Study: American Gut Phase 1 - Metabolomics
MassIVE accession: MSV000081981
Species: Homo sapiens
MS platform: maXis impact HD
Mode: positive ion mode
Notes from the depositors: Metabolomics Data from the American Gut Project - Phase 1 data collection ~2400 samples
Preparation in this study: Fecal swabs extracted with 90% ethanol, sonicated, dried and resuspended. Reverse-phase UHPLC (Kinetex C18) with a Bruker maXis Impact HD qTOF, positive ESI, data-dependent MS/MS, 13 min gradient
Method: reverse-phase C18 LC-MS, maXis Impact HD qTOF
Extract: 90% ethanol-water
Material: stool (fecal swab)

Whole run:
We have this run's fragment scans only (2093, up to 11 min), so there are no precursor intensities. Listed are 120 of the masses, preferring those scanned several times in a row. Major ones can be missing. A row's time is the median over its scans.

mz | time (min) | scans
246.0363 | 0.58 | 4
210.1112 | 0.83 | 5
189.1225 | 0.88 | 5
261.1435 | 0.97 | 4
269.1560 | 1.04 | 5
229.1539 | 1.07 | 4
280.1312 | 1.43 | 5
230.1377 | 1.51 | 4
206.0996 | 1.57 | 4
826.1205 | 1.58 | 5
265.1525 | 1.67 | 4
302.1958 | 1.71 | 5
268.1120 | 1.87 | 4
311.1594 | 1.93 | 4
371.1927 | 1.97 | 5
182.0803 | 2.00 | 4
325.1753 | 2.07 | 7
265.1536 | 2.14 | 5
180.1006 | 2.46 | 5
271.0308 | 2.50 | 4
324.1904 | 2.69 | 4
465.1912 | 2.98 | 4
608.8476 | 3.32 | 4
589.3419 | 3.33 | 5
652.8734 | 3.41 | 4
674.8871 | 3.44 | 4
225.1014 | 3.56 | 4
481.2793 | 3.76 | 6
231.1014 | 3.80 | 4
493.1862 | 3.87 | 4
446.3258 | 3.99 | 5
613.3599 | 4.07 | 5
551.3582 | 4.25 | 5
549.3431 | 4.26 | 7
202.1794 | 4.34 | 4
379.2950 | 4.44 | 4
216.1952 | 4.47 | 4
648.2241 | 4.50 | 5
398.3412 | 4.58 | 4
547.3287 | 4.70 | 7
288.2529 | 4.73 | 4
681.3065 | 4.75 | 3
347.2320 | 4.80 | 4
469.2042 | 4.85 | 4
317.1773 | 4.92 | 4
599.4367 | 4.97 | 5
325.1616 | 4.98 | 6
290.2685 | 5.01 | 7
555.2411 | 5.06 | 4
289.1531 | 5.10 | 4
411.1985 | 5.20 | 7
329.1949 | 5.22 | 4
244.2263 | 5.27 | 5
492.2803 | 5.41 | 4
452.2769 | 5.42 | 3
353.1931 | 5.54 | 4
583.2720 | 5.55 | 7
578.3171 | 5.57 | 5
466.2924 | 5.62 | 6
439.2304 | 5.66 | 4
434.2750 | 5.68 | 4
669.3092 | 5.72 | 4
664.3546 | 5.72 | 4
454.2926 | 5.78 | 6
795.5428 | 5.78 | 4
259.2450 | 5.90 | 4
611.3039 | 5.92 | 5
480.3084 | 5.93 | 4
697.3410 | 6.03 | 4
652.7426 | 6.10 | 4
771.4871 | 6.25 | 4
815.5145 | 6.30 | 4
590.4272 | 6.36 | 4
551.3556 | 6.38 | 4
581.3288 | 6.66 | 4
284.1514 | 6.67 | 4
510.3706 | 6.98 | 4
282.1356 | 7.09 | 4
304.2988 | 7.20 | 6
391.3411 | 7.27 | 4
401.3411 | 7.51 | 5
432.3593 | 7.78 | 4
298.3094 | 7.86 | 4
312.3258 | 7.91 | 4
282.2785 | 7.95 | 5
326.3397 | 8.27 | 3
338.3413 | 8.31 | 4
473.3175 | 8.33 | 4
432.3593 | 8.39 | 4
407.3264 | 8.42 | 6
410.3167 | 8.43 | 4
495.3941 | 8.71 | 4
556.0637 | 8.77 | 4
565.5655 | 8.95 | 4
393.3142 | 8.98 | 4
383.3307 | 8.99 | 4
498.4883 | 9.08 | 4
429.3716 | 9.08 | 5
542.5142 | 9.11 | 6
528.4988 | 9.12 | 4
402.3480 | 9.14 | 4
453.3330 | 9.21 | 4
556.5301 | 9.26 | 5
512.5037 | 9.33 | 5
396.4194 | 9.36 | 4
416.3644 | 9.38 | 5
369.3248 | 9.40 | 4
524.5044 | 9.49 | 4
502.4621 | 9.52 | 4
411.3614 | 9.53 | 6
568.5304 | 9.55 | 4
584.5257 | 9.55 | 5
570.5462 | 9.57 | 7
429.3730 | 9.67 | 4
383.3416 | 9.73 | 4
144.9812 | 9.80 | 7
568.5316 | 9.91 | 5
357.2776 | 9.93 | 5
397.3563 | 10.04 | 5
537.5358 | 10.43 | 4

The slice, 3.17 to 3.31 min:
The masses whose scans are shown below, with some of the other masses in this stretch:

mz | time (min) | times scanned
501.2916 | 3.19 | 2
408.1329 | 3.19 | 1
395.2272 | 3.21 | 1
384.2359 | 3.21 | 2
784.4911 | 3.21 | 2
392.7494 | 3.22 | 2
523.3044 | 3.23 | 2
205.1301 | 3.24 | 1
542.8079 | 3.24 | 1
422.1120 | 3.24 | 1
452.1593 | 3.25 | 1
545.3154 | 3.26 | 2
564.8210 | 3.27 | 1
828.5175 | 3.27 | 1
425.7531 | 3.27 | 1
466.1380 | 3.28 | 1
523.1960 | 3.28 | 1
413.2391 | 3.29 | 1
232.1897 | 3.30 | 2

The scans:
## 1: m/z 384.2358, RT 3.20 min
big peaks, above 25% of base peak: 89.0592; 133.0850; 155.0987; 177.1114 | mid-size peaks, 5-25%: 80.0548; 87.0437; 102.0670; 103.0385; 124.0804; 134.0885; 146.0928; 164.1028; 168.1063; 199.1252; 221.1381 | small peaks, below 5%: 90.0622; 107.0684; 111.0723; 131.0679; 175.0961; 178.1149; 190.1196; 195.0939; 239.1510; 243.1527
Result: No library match. Ranked ion formulas (unconfirmed): C20H34NO6+, score 0.24. Fragments with one fitting formula: 103.0385 C4H7O3+, 89.0592 C4H9O2+, 87.0437 C4H7O2+.

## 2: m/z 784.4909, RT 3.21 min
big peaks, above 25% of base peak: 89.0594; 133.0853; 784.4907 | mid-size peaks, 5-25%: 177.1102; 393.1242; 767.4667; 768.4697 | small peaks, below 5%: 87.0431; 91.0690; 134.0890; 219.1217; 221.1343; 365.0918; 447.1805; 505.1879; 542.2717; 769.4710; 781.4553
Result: [M+NH4]+ of C34H70O18, probably HO-PEG17-OH, OCCOCCOCCOCCOCCOCCOCCOCCOCCOCCOCCOCCOCCOCCOCCOCCOCCO. Class: Organooxygen compounds.
Structure candidates for C34H70O18 [M+NH4]+, most likely first:
HO-PEG17-OH, OCCOCCOCCOCCOCCOCCOCCOCCOCCOCCOCCOCCOCCOCCOCCOCCOCCO, p=78%
other, p=22%
Peaks:
784.4907 C34H74NO18+ (precursor)
219.1217 C10H19O5+
177.1102 C8H17O4+ from *CCOCCOCCOCCO
133.0853 C6H13O3+ from *CCOCCOCCO
89.0594 C4H9O2+ from *CCOCCO
87.0431 C4H7O2+

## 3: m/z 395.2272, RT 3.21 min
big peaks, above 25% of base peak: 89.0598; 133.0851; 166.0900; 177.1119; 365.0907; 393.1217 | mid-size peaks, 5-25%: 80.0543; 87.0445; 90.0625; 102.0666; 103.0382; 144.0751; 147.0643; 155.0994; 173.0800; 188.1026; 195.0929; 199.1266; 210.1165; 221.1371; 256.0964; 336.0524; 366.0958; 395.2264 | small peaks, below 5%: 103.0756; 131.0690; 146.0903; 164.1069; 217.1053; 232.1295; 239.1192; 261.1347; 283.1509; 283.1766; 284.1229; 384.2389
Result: Ion formula probably C18H35O9+.
Peaks:
395.2264 C18H35O9+ (precursor)
283.1509 C15H23O5+
221.1371 C10H21O5+
217.1053 C10H17O5+
177.1119 C8H17O4+
173.0800 C8H13O4+
147.0643 C6H11O4+
133.0851 C6H13O3+
131.0690 C6H11O3+
103.0382 C4H7O3+
89.0598 C4H9O2+
87.0445 C4H7O2+

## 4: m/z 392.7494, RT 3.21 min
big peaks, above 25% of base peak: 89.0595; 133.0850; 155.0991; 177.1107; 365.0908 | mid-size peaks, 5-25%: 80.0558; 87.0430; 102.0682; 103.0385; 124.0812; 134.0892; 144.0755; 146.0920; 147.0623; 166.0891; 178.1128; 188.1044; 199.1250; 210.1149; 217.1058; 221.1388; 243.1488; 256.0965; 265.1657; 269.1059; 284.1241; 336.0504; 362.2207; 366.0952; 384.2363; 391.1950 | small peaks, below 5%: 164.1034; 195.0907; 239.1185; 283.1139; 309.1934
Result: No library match. No confident formula. Fragments with one fitting formula: 103.0385 C4H7O3+, 89.0595 C4H9O2+, 87.0430 C4H7O2+.

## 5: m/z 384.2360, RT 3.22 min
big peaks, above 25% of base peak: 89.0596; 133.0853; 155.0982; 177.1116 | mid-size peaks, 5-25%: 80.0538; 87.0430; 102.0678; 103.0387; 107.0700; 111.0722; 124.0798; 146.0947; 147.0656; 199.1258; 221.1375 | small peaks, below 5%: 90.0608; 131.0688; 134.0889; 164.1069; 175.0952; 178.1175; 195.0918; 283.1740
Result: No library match. Ranked ion formulas (unconfirmed): C20H34NO6+, score 0.52. If C20H34NO6+: fragments: 221.1375 C10H21O5+, 177.1116 C8H17O4+, 147.0656 C6H11O4+, 133.0853 C6H13O3+, 131.0688 C6H11O3+, 107.0700 C4H11O3+, 103.0387 C4H7O3+, 89.0596 C4H9O2+, 87.0430 C4H7O2+.

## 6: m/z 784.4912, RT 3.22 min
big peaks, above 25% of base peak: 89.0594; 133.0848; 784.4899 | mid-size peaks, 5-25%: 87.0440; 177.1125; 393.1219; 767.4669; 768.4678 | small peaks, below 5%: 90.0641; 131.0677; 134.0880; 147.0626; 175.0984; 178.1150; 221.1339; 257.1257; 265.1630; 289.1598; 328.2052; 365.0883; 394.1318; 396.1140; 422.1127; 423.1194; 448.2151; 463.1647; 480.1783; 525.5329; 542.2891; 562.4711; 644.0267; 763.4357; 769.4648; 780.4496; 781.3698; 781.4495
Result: [M+NH4]+ of C34H70O18, probably HO-PEG17-OH, OCCOCCOCCOCCOCCOCCOCCOCCOCCOCCOCCOCCOCCOCCOCCOCCOCCO. Class: Organooxygen compounds.
Structure candidates for C34H70O18 [M+NH4]+, most likely first:
HO-PEG17-OH, OCCOCCOCCOCCOCCOCCOCCOCCOCCOCCOCCOCCOCCOCCOCCOCCOCCO, p=78%
other, p=22%
Peaks:
784.4899 C34H74NO18+ (precursor)
394.1318 C15H24NO11+
393.1219 C12H25O14+
328.2052 C24H26N+
265.1630 C12H25O6+ from *CCOCCOCCOCCOCCOCCO
177.1125 C8H17O4+ from *CCOCCOCCOCCO
133.0848 C6H13O3+ from *CCOCCOCCO
89.0594 C4H9O2+ from *CCOCCO
87.0440 C4H7O2+

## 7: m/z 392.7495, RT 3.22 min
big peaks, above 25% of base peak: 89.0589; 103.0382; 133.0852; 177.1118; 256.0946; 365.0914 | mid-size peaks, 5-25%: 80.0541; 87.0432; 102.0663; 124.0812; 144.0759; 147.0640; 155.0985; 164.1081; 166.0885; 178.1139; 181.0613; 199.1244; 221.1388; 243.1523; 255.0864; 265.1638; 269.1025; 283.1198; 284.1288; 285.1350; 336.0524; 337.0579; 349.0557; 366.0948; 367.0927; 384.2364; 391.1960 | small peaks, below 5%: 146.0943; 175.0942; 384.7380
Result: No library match. No confident formula. Fragments with one fitting formula: 103.0382 C4H7O3+, 89.0589 C4H9O2+, 87.0432 C4H7O2+.

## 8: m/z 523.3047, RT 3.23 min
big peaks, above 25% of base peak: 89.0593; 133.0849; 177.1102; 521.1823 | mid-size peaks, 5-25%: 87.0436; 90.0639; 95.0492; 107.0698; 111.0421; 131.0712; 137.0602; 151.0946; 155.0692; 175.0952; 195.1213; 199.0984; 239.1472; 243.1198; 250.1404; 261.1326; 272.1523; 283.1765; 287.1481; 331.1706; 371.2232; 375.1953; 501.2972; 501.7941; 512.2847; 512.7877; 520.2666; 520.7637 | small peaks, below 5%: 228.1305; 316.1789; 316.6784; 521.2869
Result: Ion formula probably C32H43O6+. This scan alone may not settle the call.
Peaks:
375.1953 C25H27O3+
287.1481 C14H23O6+
261.1326 C12H21O6+
243.1198 C12H19O5+
239.1472 C10H23O6+
195.1213 C8H19O5+
175.0952 C8H15O4+
155.0692 C8H11O3+
151.0946 C6H15O4+
137.0602 C8H9O2+
111.0421 C6H7O2+
107.0698 C4H11O3+
95.0492 C6H7O+
87.0436 C4H7O2+

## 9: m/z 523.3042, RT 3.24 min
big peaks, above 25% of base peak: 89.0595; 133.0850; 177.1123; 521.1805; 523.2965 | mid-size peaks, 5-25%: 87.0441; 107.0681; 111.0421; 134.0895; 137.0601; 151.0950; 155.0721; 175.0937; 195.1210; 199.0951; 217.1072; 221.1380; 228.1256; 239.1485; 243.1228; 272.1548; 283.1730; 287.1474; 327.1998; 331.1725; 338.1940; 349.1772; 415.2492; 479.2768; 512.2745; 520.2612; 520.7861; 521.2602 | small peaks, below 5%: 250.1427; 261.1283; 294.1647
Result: Ion formula probably C32H43O6+. This scan alone may not settle the call.
Peaks:
523.2965 C32H43O6+ (precursor)
479.2768 C30H39O5+ (C2H4O lost)
415.2492 C25H35O5+
349.1772 C23H25O3+
287.1474 C14H23O6+
243.1228 C12H19O5+
239.1485 C10H23O6+
217.1072 C10H17O5+
199.0951 C10H15O4+
195.1210 C8H19O5+
151.0950 C6H15O4+
137.0601 C8H9O2+
87.0441 C4H7O2+

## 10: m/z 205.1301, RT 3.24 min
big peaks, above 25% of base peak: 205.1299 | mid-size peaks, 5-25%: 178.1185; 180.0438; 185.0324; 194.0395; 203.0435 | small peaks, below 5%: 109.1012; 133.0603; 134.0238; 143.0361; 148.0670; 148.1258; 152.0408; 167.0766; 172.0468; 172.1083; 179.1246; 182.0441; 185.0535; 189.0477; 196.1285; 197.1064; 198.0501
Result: Ion formula C10H18N2NaO+; adduct and structure open. This scan alone may not settle the call.

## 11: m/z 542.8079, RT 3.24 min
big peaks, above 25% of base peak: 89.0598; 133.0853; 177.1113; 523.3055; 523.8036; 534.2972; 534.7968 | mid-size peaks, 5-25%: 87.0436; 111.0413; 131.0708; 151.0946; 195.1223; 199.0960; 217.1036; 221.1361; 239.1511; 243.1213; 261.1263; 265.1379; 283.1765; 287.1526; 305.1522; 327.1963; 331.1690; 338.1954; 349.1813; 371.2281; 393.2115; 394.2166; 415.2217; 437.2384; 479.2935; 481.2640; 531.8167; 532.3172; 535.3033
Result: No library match. No confident formula. Fragments with one fitting formula: 89.0598 C4H9O2+, 87.0436 C4H7O2+.

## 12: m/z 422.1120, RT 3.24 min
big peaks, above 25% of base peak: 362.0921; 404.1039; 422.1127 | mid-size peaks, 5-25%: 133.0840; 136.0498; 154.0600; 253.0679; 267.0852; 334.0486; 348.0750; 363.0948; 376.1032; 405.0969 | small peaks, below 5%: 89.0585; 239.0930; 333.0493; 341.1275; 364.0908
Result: Best formula C15H13F2N9O4 as [M+H]+; not identified further.
Peaks:
422.1127 C15H14F2N9O4+ (precursor)
404.1039 C15H12F2N9O3+ (H2O lost)
376.1032 C14H12F2N9O2+ (CH2O2 lost)
364.0908 C12H11FN9O4+ (C3H3F lost)
362.0921 C13H10F2N9O2+ (C2H4O2 lost)
341.1275 C15H14FN8O+ (FNO3 lost)
334.0486 C12H6F2N7O3+ (C3H8N2O lost)
333.0493 C11H6FN8O4+ (C4H8FN lost)
253.0679 C8H9N6O4+
154.0600 C6H8N3O2+

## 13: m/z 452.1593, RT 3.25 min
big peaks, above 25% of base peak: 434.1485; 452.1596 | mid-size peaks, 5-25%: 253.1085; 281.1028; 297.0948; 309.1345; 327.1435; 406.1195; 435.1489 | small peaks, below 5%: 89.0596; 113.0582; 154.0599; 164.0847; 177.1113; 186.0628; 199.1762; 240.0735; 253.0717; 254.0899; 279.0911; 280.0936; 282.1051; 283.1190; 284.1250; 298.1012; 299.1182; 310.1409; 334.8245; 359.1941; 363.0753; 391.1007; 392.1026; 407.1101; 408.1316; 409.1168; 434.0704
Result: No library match. No confident formula. Neutral losses: H2O to 434.1485. Fragments with one fitting formula: 89.0596 C4H9O2+.

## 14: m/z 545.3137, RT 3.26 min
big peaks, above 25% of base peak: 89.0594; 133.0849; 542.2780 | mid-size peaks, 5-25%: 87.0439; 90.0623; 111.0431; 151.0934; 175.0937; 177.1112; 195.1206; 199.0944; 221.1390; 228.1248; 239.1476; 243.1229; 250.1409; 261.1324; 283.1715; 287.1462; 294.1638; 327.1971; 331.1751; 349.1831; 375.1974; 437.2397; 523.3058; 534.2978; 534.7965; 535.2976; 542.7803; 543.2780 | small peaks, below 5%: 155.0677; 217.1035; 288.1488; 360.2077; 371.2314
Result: Likely formula C24H48O13 ([M+H]+, ion C24H49O13+). This scan alone may not settle the call.
Structure candidates for C24H48O13 [M+H]+, most likely first:
CC(=O)OCCOCCOCCOCCOCCOCCOCCOCCOCCOCCOCCO (in silico), p=14%
other, p=86%
Peaks:
327.1971 C14H31O8+
287.1462 C14H23O6+
283.1715 C12H27O7+
261.1324 C12H21O6+
243.1229 C12H19O5+
239.1476 C10H23O6+
221.1390 C10H21O5+
199.0944 C10H15O4+
195.1206 C8H19O5+
177.1112 C8H17O4+
133.0849 C6H13O3+
111.0431 C6H7O2+
89.0594 C4H9O2+
87.0439 C4H7O2+

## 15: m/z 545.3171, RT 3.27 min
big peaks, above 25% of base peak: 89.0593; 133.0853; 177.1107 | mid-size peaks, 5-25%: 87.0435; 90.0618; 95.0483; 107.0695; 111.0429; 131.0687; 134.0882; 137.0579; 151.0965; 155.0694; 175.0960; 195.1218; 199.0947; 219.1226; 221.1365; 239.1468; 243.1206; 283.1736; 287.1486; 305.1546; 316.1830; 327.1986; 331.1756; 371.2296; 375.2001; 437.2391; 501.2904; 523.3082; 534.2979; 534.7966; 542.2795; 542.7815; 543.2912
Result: Likely formula C24H48O13 ([M+H]+, ion C24H49O13+). This scan alone may not settle the call.
Structure candidates for C24H48O13 [M+H]+, most likely first:
CC(=O)OCCOCCOCCOCCOCCOCCOCCOCCOCCOCCOCCO (in silico), p=14%
other, p=86%
Peaks:
501.2904 C22H45O12+ (C2H4O lost)
327.1986 C14H31O8+
287.1486 C14H23O6+
283.1736 C12H27O7+
243.1206 C12H19O5+
239.1468 C10H23O6+
221.1365 C10H21O5+
219.1226 C10H19O5+
199.0947 C10H15O4+
195.1218 C8H19O5+
177.1107 C8H17O4+
175.0960 C8H15O4+
155.0694 C8H11O3+
151.0965 C6H15O4+
137.0579 C8H9O2+
133.0853 C6H13O3+
131.0687 C6H11O3+
111.0429 C6H7O2+
107.0695 C4H11O3+
95.0483 C6H7O+
89.0593 C4H9O2+
87.0435 C4H7O2+

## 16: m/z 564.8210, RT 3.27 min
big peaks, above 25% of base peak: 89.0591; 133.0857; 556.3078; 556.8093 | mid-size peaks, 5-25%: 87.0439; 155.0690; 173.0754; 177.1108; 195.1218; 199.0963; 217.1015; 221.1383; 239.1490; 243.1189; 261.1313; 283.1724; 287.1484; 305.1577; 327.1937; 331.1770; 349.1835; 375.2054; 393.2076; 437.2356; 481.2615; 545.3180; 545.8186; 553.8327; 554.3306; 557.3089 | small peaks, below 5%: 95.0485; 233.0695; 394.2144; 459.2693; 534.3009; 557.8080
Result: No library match. No confident formula. Fragments with one fitting formula: 89.0591 C4H9O2+, 87.0439 C4H7O2+.

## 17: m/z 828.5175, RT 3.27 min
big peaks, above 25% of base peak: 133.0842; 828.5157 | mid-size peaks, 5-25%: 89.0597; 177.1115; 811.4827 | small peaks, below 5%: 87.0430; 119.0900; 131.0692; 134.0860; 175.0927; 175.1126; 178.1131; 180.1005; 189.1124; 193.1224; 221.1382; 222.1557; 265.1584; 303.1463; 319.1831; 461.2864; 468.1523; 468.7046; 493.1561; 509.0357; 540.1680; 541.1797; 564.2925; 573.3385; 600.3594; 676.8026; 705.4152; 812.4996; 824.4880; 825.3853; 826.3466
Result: [M+NH4]+ of C36H74O19; best candidate, uncertain: OCCOCCOCCOCCOCCOCCOCCOCCOCCOCCOCCOCCOCCOCCOCCOCCOCCOCCO. Class: Organooxygen compounds.
Structure candidates for C36H74O19 [M+NH4]+, most likely first:
OCCOCCOCCOCCOCCOCCOCCOCCOCCOCCOCCOCCOCCOCCOCCOCCOCCOCCO, p=62%
other, p=38%
Peaks:
828.5157 C36H78NO19+ (precursor)
811.4827 C36H75O19+ (NH3 lost)
265.1584 C19H21O+
221.1382 C10H21O5+
193.1224 C12H17O2+
189.1124 C9H17O4+
180.1005 C10H14NO2+
177.1115 C8H17O4+
133.0842 C6H13O3+
131.0692 C6H11O3+
89.0597 C4H9O2+
87.0430 C4H7O2+

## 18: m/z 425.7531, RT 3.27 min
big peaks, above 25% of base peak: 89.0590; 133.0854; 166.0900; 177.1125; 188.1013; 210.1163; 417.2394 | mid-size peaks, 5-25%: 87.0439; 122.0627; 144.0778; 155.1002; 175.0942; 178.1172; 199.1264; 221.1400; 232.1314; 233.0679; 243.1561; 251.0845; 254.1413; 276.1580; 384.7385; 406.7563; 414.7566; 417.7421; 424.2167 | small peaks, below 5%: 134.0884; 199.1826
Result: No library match. No confident formula. Fragments with one fitting formula: 89.0590 C4H9O2+, 87.0439 C4H7O2+.

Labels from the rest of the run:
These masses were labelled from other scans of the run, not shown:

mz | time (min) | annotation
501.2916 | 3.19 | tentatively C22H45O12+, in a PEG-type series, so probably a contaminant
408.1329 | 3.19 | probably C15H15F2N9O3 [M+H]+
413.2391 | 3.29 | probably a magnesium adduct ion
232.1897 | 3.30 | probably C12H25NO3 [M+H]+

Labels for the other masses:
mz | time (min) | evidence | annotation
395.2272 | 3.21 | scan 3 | tentatively C18H35O9+
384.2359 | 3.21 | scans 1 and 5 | unknown
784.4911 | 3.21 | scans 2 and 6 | likely HO-PEG17-OH, C34H70O18 [M+NH4]+, usually a lab contaminant
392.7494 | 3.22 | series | probably a PEG-type polymer or detergent, one of a series with steps of C2H4O
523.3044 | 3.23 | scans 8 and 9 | tentatively C32H43O6+, in a PEG-type series, so probably a contaminant
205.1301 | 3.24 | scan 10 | probably C10H18N2NaO+
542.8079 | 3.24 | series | probably a PEG-type polymer or detergent, one of a series with steps of C2H4O
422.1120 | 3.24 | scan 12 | probably C15H13F2N9O4 [M+H]+
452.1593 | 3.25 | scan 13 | unknown
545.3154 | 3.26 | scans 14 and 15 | probably C24H48O13 [M+H]+, in a PEG-type series, so probably a contaminant
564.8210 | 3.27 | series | probably a PEG-type polymer or detergent, one of a series with steps of C2H4O
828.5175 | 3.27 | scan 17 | tentatively OCCOCCOCCOCCOCCOCCOCCOCCOCCOCCOCCOCCOCCOCCOCCOCCOCCOCCO, C36H74O19 [M+NH4]+, usually a lab contaminant
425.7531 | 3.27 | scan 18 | unknown
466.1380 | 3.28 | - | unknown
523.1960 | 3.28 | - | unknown